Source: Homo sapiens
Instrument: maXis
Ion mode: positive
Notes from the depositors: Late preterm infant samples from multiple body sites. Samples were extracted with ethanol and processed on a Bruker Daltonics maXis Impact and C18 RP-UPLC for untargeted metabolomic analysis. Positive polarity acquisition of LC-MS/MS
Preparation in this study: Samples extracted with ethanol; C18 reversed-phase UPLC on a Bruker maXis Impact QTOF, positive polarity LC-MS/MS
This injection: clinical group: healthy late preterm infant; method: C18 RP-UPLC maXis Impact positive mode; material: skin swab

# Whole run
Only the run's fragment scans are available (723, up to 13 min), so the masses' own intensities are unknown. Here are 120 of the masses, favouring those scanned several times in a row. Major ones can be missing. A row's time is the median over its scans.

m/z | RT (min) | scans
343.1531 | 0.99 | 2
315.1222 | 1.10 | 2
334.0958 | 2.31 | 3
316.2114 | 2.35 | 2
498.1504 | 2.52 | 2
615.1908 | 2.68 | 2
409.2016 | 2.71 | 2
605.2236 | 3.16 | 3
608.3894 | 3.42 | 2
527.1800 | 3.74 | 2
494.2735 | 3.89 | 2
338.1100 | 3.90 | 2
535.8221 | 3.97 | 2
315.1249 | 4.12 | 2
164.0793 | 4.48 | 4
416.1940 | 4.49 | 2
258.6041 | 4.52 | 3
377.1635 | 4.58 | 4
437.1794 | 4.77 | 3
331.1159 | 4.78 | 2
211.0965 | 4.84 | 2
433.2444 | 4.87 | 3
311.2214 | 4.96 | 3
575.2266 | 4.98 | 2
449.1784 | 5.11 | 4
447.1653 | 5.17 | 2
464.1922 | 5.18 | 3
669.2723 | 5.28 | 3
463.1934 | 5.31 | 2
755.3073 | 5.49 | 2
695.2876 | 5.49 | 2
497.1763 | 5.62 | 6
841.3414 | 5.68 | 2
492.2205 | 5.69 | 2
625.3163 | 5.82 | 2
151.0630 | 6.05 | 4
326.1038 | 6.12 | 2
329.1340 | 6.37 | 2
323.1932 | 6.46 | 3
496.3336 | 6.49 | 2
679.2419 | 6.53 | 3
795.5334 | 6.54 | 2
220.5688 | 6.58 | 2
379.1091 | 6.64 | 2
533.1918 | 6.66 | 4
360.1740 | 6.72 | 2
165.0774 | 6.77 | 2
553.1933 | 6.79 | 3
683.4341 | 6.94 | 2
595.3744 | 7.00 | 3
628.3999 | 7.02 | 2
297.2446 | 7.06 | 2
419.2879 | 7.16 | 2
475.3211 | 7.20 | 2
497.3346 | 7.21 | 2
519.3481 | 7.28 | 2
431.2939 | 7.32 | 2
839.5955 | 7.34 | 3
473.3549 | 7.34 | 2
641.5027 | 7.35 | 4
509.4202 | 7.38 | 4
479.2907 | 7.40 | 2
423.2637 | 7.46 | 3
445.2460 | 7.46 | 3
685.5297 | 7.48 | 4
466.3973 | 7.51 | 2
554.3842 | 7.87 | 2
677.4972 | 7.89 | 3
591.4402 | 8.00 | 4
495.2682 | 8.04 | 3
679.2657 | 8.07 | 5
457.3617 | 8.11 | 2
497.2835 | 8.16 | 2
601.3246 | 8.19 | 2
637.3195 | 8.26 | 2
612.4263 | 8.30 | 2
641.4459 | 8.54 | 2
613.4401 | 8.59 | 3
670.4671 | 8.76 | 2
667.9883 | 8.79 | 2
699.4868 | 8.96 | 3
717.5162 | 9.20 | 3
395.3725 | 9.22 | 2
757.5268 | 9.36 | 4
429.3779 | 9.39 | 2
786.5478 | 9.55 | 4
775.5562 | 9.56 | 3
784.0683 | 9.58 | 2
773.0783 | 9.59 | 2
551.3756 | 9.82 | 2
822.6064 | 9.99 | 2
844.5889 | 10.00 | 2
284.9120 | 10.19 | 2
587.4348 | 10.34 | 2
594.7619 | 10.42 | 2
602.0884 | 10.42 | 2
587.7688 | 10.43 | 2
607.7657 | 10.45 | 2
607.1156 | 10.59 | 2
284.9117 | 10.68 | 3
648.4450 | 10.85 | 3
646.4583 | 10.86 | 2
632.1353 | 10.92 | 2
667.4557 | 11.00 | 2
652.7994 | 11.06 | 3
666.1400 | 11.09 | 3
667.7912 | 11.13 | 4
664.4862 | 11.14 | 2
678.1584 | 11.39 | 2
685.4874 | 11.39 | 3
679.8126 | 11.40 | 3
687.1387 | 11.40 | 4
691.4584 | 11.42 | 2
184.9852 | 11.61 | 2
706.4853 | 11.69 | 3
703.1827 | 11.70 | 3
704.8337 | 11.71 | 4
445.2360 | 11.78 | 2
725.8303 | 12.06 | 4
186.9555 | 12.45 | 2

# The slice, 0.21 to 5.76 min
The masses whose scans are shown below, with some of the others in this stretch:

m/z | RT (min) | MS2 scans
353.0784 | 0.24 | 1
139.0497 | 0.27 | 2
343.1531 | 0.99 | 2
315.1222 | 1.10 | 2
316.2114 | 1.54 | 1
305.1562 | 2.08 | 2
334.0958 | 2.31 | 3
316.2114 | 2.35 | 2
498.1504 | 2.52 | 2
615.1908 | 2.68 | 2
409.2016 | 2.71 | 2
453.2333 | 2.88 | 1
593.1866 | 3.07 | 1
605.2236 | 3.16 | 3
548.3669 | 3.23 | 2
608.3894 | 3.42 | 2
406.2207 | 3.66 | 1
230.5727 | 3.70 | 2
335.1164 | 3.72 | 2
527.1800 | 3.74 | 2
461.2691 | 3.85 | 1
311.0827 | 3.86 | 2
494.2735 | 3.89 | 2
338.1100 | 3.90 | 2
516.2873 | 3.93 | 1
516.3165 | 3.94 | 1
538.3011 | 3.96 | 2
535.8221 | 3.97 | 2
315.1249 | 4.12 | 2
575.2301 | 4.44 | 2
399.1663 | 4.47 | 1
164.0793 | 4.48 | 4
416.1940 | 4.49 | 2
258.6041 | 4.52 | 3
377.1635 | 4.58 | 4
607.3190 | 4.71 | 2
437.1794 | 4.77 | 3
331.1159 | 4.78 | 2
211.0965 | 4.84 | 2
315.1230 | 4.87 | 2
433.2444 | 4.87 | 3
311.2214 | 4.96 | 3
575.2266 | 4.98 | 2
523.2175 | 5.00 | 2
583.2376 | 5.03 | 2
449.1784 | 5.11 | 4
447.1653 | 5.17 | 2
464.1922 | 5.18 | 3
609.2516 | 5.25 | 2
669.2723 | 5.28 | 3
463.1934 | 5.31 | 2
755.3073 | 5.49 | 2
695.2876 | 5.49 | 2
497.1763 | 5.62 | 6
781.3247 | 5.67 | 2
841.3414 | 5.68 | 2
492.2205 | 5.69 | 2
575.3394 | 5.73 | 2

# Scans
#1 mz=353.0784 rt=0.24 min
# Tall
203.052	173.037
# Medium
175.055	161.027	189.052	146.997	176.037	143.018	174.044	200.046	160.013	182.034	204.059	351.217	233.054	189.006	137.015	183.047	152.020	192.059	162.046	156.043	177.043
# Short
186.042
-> Tentative composition C15H23NaO2PS2+. A better scan would help confirm this.

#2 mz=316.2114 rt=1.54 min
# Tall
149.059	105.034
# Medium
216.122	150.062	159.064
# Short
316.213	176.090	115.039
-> Tentatively COC(=O)CCC(=O)OCCN1C(C)(C)CC(O)CC1(C)C or a related isomer (C16H29NO5, [M+H]+). A better scan would help confirm this.
Peak assignments:
  m/z 105.034 C7H5O+
  m/z 149.059 C9H9O2+
  m/z 159.064 C7H11O4+ loss of C9H19NO
  m/z 216.122 C10H18NO4+ loss of C6H12O
  m/z 316.213 C16H30NO5+ precursor
Ranked candidates for C16H29NO5 [M+H]+:
  33% COC(=O)CCC(=O)OCCN1C(C)(C)CC(O)CC1(C)C
  6% C=C(CC(=O)OC)OOCCN1C(C)(C)CC(O)CC1(C)C
  4% COC(=O)CCC(=O)OCCN1C(C)(C)CCC(O)C1(C)C
  57% something else

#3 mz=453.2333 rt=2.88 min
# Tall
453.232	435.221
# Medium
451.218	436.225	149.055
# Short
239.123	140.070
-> Likely formula C19H34N4O7 ([M+Na]+, ion C19H34N4NaO7+). This ion alone may not settle the call.
Peak assignments:
  m/z 149.055 C4H9N2O4+
  m/z 239.123 C8H19N2O6+
  m/z 435.221 C19H32N4NaO6+ loss of H2O
  m/z 453.232 C19H34N4NaO7+ precursor

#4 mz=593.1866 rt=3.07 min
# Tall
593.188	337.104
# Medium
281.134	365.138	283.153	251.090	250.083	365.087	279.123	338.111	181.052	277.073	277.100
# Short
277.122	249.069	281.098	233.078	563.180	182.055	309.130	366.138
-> Likely formula C26H34O14 ([M+Na]+, ion C26H34NaO14+). Class: Tannins. This ion alone may not settle the call.
Peak assignments:
  m/z 181.052 C9H9O4+
  m/z 233.078 C11H14NaO4+
  m/z 277.073 C14H13O6+
  m/z 337.104 C18H18NaO5+
  m/z 365.138 C20H22NaO5+
  m/z 563.180 C25H32NaO13+ loss of CH2O
  m/z 593.188 C26H34NaO14+ precursor

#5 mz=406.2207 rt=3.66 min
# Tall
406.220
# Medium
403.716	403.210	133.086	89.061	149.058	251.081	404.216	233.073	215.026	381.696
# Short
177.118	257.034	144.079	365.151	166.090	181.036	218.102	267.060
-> Tentative composition C22H32NO6+. This spectrum alone may not be enough to confirm it.

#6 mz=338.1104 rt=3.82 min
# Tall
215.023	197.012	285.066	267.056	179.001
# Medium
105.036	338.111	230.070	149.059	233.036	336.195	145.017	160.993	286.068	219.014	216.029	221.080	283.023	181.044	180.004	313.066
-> Tentative composition C18H18NaO5+. The selected precursor is its M+1 isotope peak.

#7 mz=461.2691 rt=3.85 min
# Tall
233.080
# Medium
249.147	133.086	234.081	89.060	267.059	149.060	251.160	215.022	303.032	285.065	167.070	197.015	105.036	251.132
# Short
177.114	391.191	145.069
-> Candidate ion formulas, none certain: C22H41N2O6S+, score 0.12. By mass alone: 89.060 C4H9O2+.

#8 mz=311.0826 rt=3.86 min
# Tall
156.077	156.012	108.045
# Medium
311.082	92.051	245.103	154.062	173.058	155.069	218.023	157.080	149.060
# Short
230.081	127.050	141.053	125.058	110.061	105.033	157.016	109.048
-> Likely Sulfadimethoxine, COc1cc(NS(=O)(=O)c2ccc(N)cc2)nc(OC)n1 (C12H14N4O4S, [M+H]+).
Peak assignments:
  m/z 92.051 C6H6N+ from *c1ccc(N)cc1
  m/z 108.045 C6H6NO+
  m/z 127.050 C5H7N2O2+ loss of C7H8N2O2S
  m/z 149.060 C9H9O2+ loss of C3H6N4O2S
  m/z 154.062 C6H8N3O2+ from *Nc1cc(OC)nc(OC)n1
  m/z 156.012 C6H6NO2S+ from *S(=O)(=O)c1ccc(N)cc1
  m/z 156.077 C6H10N3O2+ from *Nc1cc(OC)nc(OC)n1
  m/z 218.023 C6H8N3O4S+ from *S(=O)(=O)Nc1cc(OC)nc(OC)n1
  m/z 245.103 C12H13N4O2+ loss of H2O2S
  m/z 311.082 C12H15N4O4S+ precursor
Ranked candidates for C12H14N4O4S [M+H]+:
  79% Sulfadimethoxine, COc1cc(NS(=O)(=O)c2ccc(N)cc2)nc(OC)n1
  9% sulphamoprine, COc1cc(OC)nc(NS(=O)(=O)c2ccc(N)cc2)n1
  5% Sulfadoxine, COc1ncnc(NS(=O)(=O)c2ccc(N)cc2)c1OC
  7% something else

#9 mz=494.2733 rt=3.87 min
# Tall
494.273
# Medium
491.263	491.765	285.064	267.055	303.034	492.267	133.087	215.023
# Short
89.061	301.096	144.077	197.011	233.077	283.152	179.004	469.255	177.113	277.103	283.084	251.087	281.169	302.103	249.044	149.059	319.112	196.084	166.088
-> Tentative composition C24H41NNaO8+. This ion alone may not settle the call.

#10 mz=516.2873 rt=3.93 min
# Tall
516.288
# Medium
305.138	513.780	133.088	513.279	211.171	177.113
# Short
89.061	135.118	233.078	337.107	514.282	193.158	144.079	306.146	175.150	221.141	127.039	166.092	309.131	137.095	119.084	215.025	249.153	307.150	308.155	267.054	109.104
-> By mass alone: 135.118 C10H15+, 89.061 C4H9O2+. Possible markers: 89.061 (polyethylene glycol unit).

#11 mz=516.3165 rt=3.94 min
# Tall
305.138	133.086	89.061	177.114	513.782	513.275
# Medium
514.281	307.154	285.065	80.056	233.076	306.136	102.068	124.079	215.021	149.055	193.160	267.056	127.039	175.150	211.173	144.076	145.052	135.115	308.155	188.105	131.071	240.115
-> Tentative composition C26H46NO9+. A better scan would help confirm this.

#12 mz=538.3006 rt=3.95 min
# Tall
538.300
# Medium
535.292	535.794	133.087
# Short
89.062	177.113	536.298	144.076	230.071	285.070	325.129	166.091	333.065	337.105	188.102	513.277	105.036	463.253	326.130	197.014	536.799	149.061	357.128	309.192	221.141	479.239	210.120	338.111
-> Tentative composition C26H45NNaO9+. This ion alone may not settle the call.

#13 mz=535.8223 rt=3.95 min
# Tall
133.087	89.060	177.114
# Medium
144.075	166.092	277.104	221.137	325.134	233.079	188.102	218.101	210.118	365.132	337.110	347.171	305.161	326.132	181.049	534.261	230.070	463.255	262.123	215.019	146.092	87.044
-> By mass alone: 89.060 C4H9O2+, 87.044 C4H7O2+. Possible markers: 89.060 (polyethylene glycol unit).

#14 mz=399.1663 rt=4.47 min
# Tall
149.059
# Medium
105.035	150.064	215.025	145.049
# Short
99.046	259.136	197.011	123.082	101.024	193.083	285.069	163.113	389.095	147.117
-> Likely formula C19H26O9 ([M+H]+, ion C19H27O9+).
Peak assignments:
  m/z 99.046 C5H7O2+
  m/z 105.035 C7H5O+
  m/z 145.049 C6H9O4+
  m/z 149.059 C9H9O2+
Ranked candidates for C19H26O9 [M+H]+:
  20% O=C(O)CCC(=O)OCCOCCOCCOCCOC(=O)c1ccccc1 (in silico)
  80% something else

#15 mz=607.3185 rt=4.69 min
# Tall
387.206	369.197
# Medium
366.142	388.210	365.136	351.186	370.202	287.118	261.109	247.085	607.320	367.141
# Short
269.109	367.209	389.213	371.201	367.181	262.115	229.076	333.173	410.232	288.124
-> Candidate ion formulas, none certain: C29H53O9P2+, score 0.17.

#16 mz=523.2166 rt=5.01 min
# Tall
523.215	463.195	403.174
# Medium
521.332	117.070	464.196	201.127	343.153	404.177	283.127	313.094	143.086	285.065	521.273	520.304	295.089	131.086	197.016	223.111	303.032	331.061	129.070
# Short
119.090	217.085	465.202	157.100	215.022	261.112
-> Likely formula C24H36O11 ([M+Na]+, ion C24H36NaO11+).
Peak assignments:
  m/z 117.070 C9H9+
  m/z 129.070 C10H9+
  m/z 131.086 C10H11+
  m/z 143.086 C11H11+
  m/z 313.094 C14H17O8+
  m/z 331.061 C11H16NaO10+ loss of C13H20O
  m/z 343.153 C18H24NaO5+ loss of C6H12O6
  m/z 463.195 C22H32NaO9+ loss of C2H4O2
  m/z 523.215 C24H36NaO11+ precursor

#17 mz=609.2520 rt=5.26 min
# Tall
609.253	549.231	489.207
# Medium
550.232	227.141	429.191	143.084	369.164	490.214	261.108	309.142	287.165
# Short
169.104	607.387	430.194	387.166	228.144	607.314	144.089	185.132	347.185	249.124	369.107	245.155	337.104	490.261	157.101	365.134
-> Likely formula C28H42O13 ([M+Na]+, ion C28H42NaO13+).
Peak assignments:
  m/z 169.104 C13H13+
  m/z 245.155 C16H21O2+
  m/z 249.124 C16H18NaO+
  m/z 261.108 C13H18NaO4+
  m/z 369.107 C13H21O12+
  m/z 369.164 C20H26NaO5+
  m/z 429.191 C22H30NaO7+ loss of C6H12O6
  m/z 489.207 C24H34NaO9+ loss of C4H8O4
  m/z 549.231 C26H38NaO11+ loss of C2H4O2
  m/z 609.253 C28H42NaO13+ precursor

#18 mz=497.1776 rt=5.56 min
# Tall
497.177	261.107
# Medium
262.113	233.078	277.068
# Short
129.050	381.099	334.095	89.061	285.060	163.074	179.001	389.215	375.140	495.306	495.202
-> Likely formula C25H30O9 ([M+Na]+, ion C25H30NaO9+). A better scan would help confirm this.
Peak assignments:
  m/z 89.061 C4H9O2+
  m/z 233.078 C11H14NaO4+
  m/z 261.107 C13H18NaO4+
  m/z 375.140 C18H24NaO7+ loss of C7H6O2
  m/z 381.099 C19H18NaO7+ loss of C6H12O2
  m/z 497.177 C25H30NaO9+ precursor

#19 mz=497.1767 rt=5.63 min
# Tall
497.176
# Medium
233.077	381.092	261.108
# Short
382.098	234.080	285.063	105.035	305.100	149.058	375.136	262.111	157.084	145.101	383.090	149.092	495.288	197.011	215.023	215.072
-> Likely formula C25H30O9 ([M+Na]+, ion C25H30NaO9+). Class: Benzene and substituted derivatives.
Peak assignments:
  m/z 105.035 C7H5O+
  m/z 157.084 C6H14NaO3+
  m/z 215.072 C13H11O3+
  m/z 233.077 C11H14NaO4+
  m/z 261.108 C13H18NaO4+
  m/z 285.063 C12H13O8+
  m/z 381.092 C19H18NaO7+ loss of C6H12O2
  m/z 497.176 C25H30NaO9+ precursor

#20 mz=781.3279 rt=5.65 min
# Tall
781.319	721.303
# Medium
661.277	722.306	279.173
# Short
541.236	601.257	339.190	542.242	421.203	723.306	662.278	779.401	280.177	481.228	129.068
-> Likely formula C36H54O17 ([M+Na]+, ion C36H54NaO17+). A better scan would help confirm this.
Peak assignments:
  m/z 339.190 C20H28NaO3+
  m/z 601.257 C30H42NaO11+ loss of C6H12O6
  m/z 721.303 C34H50NaO15+ loss of C2H4O2
  m/z 781.319 C36H54NaO17+ precursor

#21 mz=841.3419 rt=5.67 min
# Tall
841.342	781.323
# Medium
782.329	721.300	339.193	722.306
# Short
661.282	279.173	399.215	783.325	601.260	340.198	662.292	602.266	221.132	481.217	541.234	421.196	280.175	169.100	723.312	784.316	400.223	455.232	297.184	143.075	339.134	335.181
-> Losses from the precursor: C2H4O2 to 781.323, C6H12O6 to 661.282.

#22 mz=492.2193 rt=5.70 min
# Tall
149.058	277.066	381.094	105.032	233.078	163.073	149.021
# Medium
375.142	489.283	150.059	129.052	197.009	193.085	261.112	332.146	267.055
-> Elutes with scan 18, and together they fit one molecule, C25H30O9, as [M+Na]+ there and [M+NH4]+ here. So this ion is probably C25H34NO9+.

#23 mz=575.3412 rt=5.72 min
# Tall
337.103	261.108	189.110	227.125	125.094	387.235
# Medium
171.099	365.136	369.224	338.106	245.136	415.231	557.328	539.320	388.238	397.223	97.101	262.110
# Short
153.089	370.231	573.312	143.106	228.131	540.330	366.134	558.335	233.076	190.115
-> Tentative composition C29H51O11+. Much of the strong signal is not assigned to this ion.

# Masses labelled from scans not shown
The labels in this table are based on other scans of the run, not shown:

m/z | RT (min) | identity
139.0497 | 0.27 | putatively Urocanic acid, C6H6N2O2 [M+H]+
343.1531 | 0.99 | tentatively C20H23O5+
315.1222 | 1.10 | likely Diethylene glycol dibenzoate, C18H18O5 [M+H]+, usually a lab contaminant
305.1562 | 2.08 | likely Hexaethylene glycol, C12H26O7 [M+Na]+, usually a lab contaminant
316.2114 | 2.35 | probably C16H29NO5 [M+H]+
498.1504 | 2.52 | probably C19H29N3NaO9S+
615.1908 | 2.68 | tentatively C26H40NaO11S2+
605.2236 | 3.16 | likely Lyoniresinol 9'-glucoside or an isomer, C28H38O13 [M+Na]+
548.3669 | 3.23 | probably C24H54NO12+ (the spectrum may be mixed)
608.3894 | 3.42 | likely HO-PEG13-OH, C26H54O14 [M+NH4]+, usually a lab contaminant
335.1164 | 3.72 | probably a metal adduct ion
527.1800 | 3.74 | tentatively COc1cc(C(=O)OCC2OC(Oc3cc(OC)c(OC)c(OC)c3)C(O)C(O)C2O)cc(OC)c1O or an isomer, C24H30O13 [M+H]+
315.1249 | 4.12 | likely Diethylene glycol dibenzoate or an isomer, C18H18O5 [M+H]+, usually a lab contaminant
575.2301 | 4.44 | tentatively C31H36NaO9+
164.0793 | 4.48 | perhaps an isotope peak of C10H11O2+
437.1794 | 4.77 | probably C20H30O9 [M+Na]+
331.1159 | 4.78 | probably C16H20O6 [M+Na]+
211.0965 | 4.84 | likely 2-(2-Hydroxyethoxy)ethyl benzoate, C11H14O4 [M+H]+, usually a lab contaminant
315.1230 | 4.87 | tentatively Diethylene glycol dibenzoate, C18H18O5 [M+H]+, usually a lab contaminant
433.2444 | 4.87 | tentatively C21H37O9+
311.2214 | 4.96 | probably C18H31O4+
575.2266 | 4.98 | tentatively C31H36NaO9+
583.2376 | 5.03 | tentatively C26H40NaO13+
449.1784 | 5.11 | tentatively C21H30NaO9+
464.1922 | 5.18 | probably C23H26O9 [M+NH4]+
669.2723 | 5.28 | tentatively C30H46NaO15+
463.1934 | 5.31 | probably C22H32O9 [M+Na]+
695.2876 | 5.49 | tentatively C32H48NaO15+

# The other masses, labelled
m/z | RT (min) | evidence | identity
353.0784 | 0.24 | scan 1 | tentatively C15H23NaO2PS2+
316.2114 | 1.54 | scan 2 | tentatively COC(=O)CCC(=O)OCCN1C(C)(C)CC(O)CC1(C)C or an isomer, C16H29NO5 [M+H]+, usually a lab contaminant
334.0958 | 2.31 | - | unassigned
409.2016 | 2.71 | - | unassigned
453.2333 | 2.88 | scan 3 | probably C19H34N4O7 [M+Na]+
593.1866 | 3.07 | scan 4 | probably C26H34O14 [M+Na]+
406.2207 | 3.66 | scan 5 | tentatively C22H32NO6+
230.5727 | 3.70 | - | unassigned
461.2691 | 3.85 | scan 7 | unassigned
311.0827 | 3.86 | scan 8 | likely Sulfadimethoxine, C12H14N4O4S [M+H]+, often an added standard
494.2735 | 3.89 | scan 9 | tentatively C24H41NNaO8+, in a PEG-type series, so probably a contaminant
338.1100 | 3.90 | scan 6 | perhaps an isotope peak of C18H18NaO5+
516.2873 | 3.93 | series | probably an ethoxylated polymer, in a series with steps of C2H4O
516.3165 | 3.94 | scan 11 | tentatively C26H46NO9+
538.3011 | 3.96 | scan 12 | tentatively C26H45NNaO9+, in a PEG-type series, so probably a contaminant
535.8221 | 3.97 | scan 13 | unassigned
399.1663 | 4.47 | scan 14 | probably C19H26O9 [M+H]+
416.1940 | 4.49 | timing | probably [M+NH4]+ of the molecule that gives 399.1663 (C19H26O9)
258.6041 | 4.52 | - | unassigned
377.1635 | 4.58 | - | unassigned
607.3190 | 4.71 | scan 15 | unassigned
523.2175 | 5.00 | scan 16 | probably C24H36O11 [M+Na]+
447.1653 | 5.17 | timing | probably [M+H]+ of the molecule that gives 464.1922 (C23H26O9)
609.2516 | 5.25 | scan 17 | probably C28H42O13 [M+Na]+
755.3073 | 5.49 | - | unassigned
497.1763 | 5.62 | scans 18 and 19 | probably C25H30O9 [M+Na]+
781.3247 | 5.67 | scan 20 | probably C36H54O17 [M+Na]+
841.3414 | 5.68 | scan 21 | unassigned
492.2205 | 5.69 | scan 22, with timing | probably [M+NH4]+ of the molecule that gives 497.1763 (C25H30O9)
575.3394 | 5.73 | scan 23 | tentatively C29H51O11+ (the spectrum may be mixed)

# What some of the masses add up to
- At 4.47 min, 2 masses probably come from one molecule, C19H26O9: 399.1663 [M+H]+ and 416.1940 [M+NH4]+.
- At 5.18 min, 2 masses probably come from one molecule, C23H26O9: 464.1922 [M+NH4]+ and 447.1653 [M+H]+.
- At 5.62 min, 2 masses probably come from one molecule, C25H30O9: 497.1763 [M+Na]+ and 492.2205 [M+NH4]+.